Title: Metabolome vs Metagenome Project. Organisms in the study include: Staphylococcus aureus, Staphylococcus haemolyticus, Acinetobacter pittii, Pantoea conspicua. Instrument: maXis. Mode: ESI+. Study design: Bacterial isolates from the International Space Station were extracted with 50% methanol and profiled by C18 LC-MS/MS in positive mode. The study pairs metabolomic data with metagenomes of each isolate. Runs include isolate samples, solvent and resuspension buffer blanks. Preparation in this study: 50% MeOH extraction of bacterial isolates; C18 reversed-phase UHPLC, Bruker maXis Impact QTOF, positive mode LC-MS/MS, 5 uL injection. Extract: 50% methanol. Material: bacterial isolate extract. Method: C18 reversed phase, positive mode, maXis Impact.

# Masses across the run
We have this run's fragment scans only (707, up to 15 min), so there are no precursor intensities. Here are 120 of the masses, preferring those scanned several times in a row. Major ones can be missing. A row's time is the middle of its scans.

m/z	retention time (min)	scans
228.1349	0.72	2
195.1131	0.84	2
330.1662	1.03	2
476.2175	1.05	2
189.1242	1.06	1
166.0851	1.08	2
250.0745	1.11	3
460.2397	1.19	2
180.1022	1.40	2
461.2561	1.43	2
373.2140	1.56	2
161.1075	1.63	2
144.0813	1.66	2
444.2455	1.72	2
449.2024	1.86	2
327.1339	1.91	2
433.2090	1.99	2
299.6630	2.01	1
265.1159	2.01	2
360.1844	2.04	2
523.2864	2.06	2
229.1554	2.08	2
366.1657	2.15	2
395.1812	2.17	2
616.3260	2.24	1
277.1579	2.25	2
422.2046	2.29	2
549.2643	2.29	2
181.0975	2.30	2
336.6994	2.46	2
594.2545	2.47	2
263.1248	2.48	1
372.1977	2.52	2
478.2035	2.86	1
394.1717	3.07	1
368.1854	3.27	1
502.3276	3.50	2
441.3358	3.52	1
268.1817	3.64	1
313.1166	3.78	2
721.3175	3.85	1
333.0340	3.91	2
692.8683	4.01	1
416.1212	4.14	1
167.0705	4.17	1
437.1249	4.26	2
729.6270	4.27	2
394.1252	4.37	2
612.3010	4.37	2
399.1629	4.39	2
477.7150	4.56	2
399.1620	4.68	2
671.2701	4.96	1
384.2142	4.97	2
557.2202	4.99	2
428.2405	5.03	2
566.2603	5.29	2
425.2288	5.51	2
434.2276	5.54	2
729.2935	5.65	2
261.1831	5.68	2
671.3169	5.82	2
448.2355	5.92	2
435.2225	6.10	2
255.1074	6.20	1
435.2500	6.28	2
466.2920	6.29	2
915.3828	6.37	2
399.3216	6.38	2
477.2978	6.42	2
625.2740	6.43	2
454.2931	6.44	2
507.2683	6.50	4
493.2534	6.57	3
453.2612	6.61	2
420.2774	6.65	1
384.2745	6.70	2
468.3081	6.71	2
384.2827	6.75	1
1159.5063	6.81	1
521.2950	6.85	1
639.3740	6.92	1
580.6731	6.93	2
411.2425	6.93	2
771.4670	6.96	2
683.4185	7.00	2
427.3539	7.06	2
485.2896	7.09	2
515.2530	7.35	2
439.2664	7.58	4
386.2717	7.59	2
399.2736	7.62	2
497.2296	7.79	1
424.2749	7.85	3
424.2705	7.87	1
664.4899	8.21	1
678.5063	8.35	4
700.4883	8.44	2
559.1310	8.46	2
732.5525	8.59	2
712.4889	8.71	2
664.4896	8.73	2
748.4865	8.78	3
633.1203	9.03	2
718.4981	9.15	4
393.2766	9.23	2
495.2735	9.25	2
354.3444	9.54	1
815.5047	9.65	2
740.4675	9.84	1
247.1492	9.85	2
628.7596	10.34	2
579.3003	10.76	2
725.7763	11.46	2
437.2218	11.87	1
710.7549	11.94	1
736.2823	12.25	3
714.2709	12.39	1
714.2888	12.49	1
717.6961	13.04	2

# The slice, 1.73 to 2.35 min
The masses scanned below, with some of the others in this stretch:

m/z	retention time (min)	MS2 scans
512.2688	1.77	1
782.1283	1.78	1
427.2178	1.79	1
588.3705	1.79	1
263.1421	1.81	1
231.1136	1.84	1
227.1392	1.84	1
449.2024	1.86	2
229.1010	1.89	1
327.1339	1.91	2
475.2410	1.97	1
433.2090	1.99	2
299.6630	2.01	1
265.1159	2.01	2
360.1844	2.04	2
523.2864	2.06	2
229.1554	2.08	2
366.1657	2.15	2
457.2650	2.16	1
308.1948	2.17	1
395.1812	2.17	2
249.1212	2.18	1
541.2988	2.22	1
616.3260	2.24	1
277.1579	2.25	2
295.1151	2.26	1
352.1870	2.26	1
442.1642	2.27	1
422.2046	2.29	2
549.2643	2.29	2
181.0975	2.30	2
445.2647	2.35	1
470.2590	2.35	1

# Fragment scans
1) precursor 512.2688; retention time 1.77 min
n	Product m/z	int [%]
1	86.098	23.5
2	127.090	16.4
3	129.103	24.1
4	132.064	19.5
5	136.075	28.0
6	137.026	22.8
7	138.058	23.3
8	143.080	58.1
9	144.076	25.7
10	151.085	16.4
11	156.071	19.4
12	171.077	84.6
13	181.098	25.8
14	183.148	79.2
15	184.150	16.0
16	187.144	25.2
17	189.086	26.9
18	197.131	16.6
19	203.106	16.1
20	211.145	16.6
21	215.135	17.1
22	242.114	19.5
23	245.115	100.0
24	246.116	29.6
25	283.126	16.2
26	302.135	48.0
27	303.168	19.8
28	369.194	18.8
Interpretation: By mass alone: 144.076 C5H10N3O2+. Formula: undetermined. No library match.

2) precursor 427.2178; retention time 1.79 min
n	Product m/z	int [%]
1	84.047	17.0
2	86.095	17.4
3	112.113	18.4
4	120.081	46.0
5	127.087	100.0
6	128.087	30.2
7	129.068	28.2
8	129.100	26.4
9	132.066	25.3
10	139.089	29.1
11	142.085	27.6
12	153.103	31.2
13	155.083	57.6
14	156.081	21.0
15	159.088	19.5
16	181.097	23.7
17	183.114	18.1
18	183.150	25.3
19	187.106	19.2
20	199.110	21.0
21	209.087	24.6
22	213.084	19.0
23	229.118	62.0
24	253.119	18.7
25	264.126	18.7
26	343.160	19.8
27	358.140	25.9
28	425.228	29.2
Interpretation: By mass alone: 156.081 C11H10N+, 132.066 C5H10NO3+, 127.087 C6H11N2O+, 120.081 C8H10N+. Commonly read as 120.081 (phenylalanine immonium), though other structures fit. Formula: undetermined. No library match.

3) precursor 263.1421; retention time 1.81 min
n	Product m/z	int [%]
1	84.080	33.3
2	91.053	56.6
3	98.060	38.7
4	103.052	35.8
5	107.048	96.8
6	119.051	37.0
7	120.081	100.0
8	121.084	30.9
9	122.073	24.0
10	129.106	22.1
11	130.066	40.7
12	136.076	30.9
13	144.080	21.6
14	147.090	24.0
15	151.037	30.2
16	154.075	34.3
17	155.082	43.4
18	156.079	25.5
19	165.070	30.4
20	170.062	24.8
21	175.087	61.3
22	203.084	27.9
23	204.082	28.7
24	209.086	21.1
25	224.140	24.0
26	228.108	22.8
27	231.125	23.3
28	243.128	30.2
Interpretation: By mass alone: 91.053 C7H7+, 84.080 C5H10N+. Commonly read as 91.053 (benzyl or tropylium), 84.080 (lysine or pipecolate immonium), though other structures fit. Formula: undetermined. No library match.

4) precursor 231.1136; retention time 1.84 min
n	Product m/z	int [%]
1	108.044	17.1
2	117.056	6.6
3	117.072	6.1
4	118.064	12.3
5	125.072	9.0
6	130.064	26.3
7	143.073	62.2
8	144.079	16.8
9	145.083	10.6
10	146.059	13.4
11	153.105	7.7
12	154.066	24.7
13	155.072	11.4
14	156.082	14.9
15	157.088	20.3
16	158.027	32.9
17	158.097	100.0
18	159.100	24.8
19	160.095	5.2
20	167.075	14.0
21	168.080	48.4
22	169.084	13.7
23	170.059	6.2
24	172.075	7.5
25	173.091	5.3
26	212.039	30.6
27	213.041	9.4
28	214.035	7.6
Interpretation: Tentative: Tetrahydroharman-3-carboxylic acid (C13H14N2O2, [M+H]+), CC1NC(C(=O)O)Cc2c1[nH]c1ccccc21, or a close isomer.
Peaks:
  118.064 C8H8N+
  130.064 C9H8N+
  143.073 C10H9N+•
  146.059 C9H8NO+
  154.066 C11H8N+
  157.088 C11H11N+•
  158.097 C11H12N+
  168.080 C12H10N+

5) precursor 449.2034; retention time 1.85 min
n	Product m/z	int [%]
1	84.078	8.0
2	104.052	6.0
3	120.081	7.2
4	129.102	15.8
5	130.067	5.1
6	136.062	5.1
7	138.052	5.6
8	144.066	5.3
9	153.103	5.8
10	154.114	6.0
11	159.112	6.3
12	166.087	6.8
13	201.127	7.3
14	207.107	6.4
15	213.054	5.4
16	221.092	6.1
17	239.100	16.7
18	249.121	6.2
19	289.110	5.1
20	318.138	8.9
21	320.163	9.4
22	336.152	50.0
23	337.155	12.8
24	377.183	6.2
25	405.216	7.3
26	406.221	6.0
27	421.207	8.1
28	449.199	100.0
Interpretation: Mass differences fit CO to 421.207. By mass alone: 166.087 C9H12NO2+, 144.066 C6H10NO3+, 120.081 C8H10N+. Formula: undetermined. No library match.

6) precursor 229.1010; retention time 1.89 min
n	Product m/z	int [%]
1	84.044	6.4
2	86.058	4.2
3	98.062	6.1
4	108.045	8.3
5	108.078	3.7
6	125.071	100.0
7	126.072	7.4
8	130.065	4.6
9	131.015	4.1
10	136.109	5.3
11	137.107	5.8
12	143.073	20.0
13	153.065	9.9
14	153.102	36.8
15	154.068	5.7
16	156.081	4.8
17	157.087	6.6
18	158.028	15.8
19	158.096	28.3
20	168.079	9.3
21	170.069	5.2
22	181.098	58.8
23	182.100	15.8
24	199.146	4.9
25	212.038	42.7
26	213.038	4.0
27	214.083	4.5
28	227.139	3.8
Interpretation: Likely formula C10H16N2O2S ([M+H]+, ion C10H17N2O2S+).
Candidates for C10H16N2O2S [M+H]+, with the chance of each:
  cyclo(methionylpropyl), CSCCC1NC(=O)C2CCCN2C1=O: 52%
  not listed: 48%
Peaks:
  84.044 C4H6NO+
  108.045 C6H6NO+
  125.071 C6H9N2O+
  130.065 C9H8N+
  137.107 C8H13N2+
  143.073 C10H9N+•
  153.065 C7H9N2O2+
  153.102 C8H13N2O+
  154.068 C8H12NS+
  181.098 C9H13N2O2+

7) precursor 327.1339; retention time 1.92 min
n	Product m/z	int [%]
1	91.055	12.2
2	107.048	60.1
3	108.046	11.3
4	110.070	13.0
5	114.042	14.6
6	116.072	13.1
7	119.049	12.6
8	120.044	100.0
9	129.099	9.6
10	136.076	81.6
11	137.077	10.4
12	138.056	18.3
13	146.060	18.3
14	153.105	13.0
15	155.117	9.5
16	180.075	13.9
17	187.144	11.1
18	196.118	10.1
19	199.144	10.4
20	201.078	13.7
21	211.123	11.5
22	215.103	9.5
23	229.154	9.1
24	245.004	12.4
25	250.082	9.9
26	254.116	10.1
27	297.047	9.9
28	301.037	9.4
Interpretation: Likely formula C18H18N2O4 ([M+H]+, ion C18H19N2O4+).
Candidates for C18H18N2O4 [M+H]+, with the chance of each:
  O=C1NC(Cc2ccc(O)cc2)C(=O)NC1Cc1ccc(O)cc1: 47%
  not listed: 53%
Peaks:
  91.055 C7H7+
  107.048 C7H7O+
  119.049 C8H7O+
  120.044 C7H6NO+
  136.076 C8H10NO+
  146.060 C9H8NO+
  201.078 C12H11NO2+•
  211.123 C14H15N2+
  254.116 C16H16NO2+

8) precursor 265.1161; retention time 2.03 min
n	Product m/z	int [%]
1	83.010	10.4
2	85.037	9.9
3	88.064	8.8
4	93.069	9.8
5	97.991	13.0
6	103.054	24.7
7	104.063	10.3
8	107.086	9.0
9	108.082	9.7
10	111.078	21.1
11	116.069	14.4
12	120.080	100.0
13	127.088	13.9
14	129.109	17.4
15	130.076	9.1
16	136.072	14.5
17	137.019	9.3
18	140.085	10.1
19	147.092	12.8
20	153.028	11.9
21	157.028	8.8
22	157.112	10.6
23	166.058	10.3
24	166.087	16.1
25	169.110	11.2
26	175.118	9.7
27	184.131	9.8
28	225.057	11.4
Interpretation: Tentative composition C11H18N2NaO4+. Another ion of the same compound would help confirm this.
Peaks:
  83.010 C2H4NaO2+
  103.054 C8H7+
  104.063 C8H8+•
  107.086 C8H11+
  111.078 C5H12NaO+
  120.080 C8H10N+
  136.072 C6H11NNaO+
  147.092 C9H11N2+
  153.028 C6H5N2O3+
  166.087 C9H12NO2+

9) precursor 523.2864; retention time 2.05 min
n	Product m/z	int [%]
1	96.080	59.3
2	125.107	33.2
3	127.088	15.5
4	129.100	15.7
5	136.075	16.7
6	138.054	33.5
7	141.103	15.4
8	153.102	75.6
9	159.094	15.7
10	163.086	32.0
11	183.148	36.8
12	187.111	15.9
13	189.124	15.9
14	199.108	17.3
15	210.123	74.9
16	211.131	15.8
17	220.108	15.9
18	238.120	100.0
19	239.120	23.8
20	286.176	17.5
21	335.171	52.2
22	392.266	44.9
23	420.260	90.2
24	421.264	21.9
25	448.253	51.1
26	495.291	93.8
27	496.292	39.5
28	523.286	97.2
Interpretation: Mass differences fit CO to 495.291, C2H5NO2 to 448.253. By mass alone: 153.102 C8H13N2O+, 125.107 C7H13N2+, 96.080 C6H10N+. Formula: undetermined. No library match.

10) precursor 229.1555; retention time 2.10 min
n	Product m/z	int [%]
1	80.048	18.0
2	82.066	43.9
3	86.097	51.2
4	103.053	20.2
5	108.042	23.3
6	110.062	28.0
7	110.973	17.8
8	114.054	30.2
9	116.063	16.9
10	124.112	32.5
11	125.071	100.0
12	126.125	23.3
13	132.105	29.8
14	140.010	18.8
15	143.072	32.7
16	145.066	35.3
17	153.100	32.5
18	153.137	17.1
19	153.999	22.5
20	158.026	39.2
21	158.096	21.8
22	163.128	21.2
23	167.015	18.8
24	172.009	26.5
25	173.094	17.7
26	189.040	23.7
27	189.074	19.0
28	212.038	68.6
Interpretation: Tentative composition C11H21N2O3+. This scan alone may not settle the call. Some main peaks are unassigned, so the spectrum may be mixed.

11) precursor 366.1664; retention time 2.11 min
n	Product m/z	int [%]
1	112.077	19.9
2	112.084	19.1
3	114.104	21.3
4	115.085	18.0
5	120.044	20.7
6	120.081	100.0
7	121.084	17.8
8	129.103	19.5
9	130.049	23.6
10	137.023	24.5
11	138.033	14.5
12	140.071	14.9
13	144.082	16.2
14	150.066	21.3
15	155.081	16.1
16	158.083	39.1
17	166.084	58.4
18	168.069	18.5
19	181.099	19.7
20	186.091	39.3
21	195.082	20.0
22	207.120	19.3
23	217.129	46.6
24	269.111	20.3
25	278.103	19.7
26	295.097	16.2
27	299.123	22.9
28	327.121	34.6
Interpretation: By mass alone: 140.071 C7H10NO2+, 130.049 C5H8NO3+, 129.103 C6H13N2O+, 120.081 C8H10N+. Commonly read as 120.081 (phenylalanine immonium), though other structures fit. Formula: undetermined. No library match.

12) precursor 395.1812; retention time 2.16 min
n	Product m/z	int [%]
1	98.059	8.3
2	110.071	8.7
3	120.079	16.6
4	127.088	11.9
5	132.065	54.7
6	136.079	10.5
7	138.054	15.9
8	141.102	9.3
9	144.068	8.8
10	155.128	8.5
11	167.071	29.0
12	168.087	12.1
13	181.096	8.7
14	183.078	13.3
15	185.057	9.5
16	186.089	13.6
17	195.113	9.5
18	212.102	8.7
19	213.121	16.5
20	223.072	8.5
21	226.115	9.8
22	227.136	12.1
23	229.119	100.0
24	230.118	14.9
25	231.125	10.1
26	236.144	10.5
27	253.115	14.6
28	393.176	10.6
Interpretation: By mass alone: 167.071 C9H11O3+, 155.128 C7H15N4+, 132.065 C5H10NO3+. Formula: undetermined. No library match.

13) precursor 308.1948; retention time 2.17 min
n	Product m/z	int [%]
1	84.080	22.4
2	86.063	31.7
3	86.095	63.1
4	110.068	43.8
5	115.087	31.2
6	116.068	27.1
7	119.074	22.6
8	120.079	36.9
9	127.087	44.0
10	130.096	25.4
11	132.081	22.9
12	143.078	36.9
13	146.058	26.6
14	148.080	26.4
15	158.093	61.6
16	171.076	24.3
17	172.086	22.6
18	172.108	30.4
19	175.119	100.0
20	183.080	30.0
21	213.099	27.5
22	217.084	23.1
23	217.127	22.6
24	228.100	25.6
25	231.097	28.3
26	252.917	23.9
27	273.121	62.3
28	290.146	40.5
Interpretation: By mass alone: 171.076 C7H11N2O3+, 127.087 C6H11N2O+, 115.087 C5H11N2O+, 86.095 C5H12N+, 84.080 C5H10N+. Commonly read as 86.095 (leucine or isoleucine immonium), 84.080 (lysine or pipecolate immonium), though other structures fit. Formula: undetermined. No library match.

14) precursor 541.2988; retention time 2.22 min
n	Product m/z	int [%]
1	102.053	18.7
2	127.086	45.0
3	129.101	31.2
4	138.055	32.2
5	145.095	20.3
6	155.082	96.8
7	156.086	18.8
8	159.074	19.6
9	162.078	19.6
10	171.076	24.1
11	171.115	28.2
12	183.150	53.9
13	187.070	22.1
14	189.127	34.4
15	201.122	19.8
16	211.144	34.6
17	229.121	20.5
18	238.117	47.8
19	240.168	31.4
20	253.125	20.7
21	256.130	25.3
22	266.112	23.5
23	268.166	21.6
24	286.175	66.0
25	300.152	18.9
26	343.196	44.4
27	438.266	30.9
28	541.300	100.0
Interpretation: By mass alone: 171.076 C7H11N2O3+, 138.055 C7H8NO2+. Formula: undetermined. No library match.

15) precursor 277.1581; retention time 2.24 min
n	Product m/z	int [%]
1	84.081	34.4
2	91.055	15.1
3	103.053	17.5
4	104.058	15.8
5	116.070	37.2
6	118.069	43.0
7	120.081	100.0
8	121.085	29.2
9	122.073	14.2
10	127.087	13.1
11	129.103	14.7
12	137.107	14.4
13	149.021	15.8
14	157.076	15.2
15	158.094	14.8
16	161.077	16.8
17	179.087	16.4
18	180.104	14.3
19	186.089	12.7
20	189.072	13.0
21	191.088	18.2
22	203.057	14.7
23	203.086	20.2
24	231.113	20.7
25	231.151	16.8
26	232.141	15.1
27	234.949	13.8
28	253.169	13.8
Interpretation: Mass differences fit CH2O2 to 231.151. Candidate ion formulas, none certain: C12H25N2O3S+, score 0.82. If right, neutral C12H24N2O3S, [M+H]+. If C12H25N2O3S+: fragment formulas: 231.151 C11H23N2OS+, 203.086 C8H15N2O2S+, 137.107 C8H13N2+, 127.087 C6H11N2O+, 120.081 C8H10N+, 118.069 C5H12NS+, 116.070 C5H10NO2+, 84.081 C5H10N+. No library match.

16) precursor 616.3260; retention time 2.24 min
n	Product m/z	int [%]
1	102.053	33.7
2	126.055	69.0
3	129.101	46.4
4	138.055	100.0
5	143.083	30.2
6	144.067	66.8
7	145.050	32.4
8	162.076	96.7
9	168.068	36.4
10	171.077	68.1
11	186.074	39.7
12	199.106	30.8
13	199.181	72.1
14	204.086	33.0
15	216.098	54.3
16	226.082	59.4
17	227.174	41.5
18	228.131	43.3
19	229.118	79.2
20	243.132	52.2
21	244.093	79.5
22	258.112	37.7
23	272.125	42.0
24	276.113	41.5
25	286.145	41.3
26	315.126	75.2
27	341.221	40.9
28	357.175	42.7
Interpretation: By mass alone: 138.055 C7H8NO2+, 126.055 C6H8NO2+. Formula: undetermined. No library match.

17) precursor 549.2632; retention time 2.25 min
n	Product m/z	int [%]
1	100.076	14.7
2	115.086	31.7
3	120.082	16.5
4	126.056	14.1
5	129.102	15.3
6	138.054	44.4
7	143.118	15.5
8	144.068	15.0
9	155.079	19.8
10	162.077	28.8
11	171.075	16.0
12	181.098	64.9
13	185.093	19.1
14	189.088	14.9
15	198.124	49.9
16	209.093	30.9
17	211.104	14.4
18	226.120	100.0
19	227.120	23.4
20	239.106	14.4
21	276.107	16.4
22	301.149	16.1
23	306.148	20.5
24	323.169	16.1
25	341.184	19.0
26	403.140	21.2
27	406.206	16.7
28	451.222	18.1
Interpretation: Likely formula C25H36N6O8 ([M+H]+, ion C25H37N6O8+). This scan alone may not settle the call.
Candidates for C25H36N6O8 [M+H]+, with the chance of each:
  NC(=O)CCC(NC(=O)C1CCCN1C(=O)C1CCCN1C(=O)C1CCC(=O)N1)C(=O)N1CCCC1C(=O)O (in silico): 16%
  not listed: 84%
Peaks:
  100.076 C5H10NO+
  115.086 C5H11N2O+
  126.056 C6H8NO2+
  129.102 C6H13N2O+
  138.054 C7H8NO2+
  143.118 C7H15N2O+
  144.068 C9H8N2+•
  185.093 C8H13N2O3+
  189.088 C8H9N6+
  198.124 C9H16N3O2+
  209.093 C10H13N2O3+
  211.104 C5H15N4O5+
  239.106 C16H15O2+
  301.149 C12H21N4O5+
  306.148 C20H20NO2+

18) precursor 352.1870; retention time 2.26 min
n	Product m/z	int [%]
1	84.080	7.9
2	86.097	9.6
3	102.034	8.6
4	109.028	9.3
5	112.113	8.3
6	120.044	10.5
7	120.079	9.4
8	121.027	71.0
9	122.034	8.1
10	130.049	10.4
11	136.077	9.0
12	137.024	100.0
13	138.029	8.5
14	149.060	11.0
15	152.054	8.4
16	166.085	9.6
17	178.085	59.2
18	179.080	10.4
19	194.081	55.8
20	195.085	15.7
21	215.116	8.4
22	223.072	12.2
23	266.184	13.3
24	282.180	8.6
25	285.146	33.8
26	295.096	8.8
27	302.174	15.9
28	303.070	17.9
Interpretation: By mass alone: 136.077 C8H10NO+, 130.049 C5H8NO3+, 122.034 C5H4N3O+, 112.113 C7H14N+, 102.034 C7H4N+, 86.097 C5H12N+, 84.080 C5H10N+. Candidate ion formulas, none certain: C17H26N3O5+, score 0.30. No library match.

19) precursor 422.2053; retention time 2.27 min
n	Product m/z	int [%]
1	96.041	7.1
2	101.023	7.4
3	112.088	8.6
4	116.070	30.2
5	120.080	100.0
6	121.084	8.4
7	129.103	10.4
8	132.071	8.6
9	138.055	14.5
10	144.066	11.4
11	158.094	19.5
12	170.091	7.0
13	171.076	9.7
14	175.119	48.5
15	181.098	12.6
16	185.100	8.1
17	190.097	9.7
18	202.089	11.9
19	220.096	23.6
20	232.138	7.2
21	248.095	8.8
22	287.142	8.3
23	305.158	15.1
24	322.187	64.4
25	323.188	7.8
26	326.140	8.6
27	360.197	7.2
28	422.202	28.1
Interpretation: By mass alone: 171.076 C7H11N2O3+, 129.103 C6H13N2O+, 120.080 C8H10N+, 116.070 C5H10NO2+, 101.023 C4H5O3+. Commonly read as 120.080 (phenylalanine immonium), though other structures fit. Formula: undetermined. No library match.

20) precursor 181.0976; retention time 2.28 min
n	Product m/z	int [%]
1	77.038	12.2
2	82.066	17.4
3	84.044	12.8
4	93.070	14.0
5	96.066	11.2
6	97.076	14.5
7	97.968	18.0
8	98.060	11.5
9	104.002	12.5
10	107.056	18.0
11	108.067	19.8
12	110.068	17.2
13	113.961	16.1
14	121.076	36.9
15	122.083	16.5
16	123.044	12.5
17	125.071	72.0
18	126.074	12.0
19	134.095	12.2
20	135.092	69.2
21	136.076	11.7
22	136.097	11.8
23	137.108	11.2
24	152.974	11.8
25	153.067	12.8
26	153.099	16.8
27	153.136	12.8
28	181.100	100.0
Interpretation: Mass differences fit C2H4 to 153.067, CH3NO to 136.076, CH2O2 to 135.092, C2H4O2 to 121.076. Candidate ion formulas, none certain: C9H13N2O2+, score 0.70. If right, neutral C9H12N2O2, [M+H]+. If C9H13N2O2+: peaks explained: 137.108 C8H13N2+, 136.076 C8H10NO+, 135.092 C8H11N2+, 125.071 C6H9N2O+, 123.044 C7H7O2+, 121.076 C7H9N2+, 98.060 C5H8NO+, 97.076 C5H9N2+, 93.070 C7H9+, 84.044 C4H6NO+, 82.066 C5H8N+, 77.038 C6H5+. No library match.

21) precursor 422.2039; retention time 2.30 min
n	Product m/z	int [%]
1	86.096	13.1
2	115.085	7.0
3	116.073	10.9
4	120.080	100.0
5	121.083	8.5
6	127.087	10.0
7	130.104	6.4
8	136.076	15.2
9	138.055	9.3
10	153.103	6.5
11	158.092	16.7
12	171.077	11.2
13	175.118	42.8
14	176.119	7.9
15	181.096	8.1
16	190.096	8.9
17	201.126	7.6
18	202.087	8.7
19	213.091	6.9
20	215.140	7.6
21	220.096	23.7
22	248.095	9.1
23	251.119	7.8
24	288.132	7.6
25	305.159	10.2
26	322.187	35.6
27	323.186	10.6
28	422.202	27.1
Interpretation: By mass alone: 153.103 C8H13N2O+, 138.055 C7H8NO2+, 136.076 C8H10NO+, 127.087 C6H11N2O+, 120.080 C8H10N+, 86.096 C5H12N+. Commonly read as 136.076 (tyrosine immonium), 120.080 (phenylalanine immonium), though other structures fit. Formula: undetermined. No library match.

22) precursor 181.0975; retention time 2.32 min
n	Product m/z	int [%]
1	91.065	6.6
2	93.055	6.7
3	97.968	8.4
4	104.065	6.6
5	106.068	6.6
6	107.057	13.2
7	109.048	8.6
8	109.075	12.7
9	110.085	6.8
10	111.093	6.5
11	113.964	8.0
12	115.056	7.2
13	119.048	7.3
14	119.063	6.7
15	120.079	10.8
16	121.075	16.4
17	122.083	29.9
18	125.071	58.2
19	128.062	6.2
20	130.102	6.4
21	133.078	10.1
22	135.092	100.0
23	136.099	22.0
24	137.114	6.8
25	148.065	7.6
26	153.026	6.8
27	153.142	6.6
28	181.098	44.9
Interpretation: The ion is C9H13N2O2+.
Peaks:
  109.075 C6H9N2+
  122.083 C7H10N2+•
  125.071 C6H9N2O+
  135.092 C8H11N2+
  136.099 C8H12N2+•
  181.098 precursor

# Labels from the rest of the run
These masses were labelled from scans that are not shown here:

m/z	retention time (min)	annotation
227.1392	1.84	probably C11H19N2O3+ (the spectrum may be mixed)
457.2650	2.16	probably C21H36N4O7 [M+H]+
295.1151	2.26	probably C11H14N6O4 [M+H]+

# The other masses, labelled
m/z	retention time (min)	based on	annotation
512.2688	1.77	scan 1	unassigned
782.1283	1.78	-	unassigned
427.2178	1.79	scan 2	unassigned
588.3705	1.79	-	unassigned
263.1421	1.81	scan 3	unassigned
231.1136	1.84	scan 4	tentatively Tetrahydroharman-3-carboxylic acid or an isomer, C13H14N2O2 [M+H]+
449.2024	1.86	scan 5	unassigned
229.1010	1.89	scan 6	probably C10H16N2O2S [M+H]+
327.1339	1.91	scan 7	probably C18H18N2O4 [M+H]+
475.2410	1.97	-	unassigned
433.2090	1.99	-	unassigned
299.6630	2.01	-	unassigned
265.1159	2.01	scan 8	tentatively C11H18N2NaO4+
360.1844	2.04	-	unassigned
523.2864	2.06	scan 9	unassigned
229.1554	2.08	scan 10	tentatively C11H21N2O3+ (the spectrum may be mixed)
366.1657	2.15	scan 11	unassigned
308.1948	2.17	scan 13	unassigned
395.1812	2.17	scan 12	unassigned
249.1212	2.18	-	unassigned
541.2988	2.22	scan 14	unassigned
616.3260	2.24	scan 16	unassigned
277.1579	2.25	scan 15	unassigned
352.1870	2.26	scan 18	unassigned
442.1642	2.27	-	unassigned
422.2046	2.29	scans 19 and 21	unassigned
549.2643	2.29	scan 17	probably C25H36N6O8 [M+H]+
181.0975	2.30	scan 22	C9H13N2O2+
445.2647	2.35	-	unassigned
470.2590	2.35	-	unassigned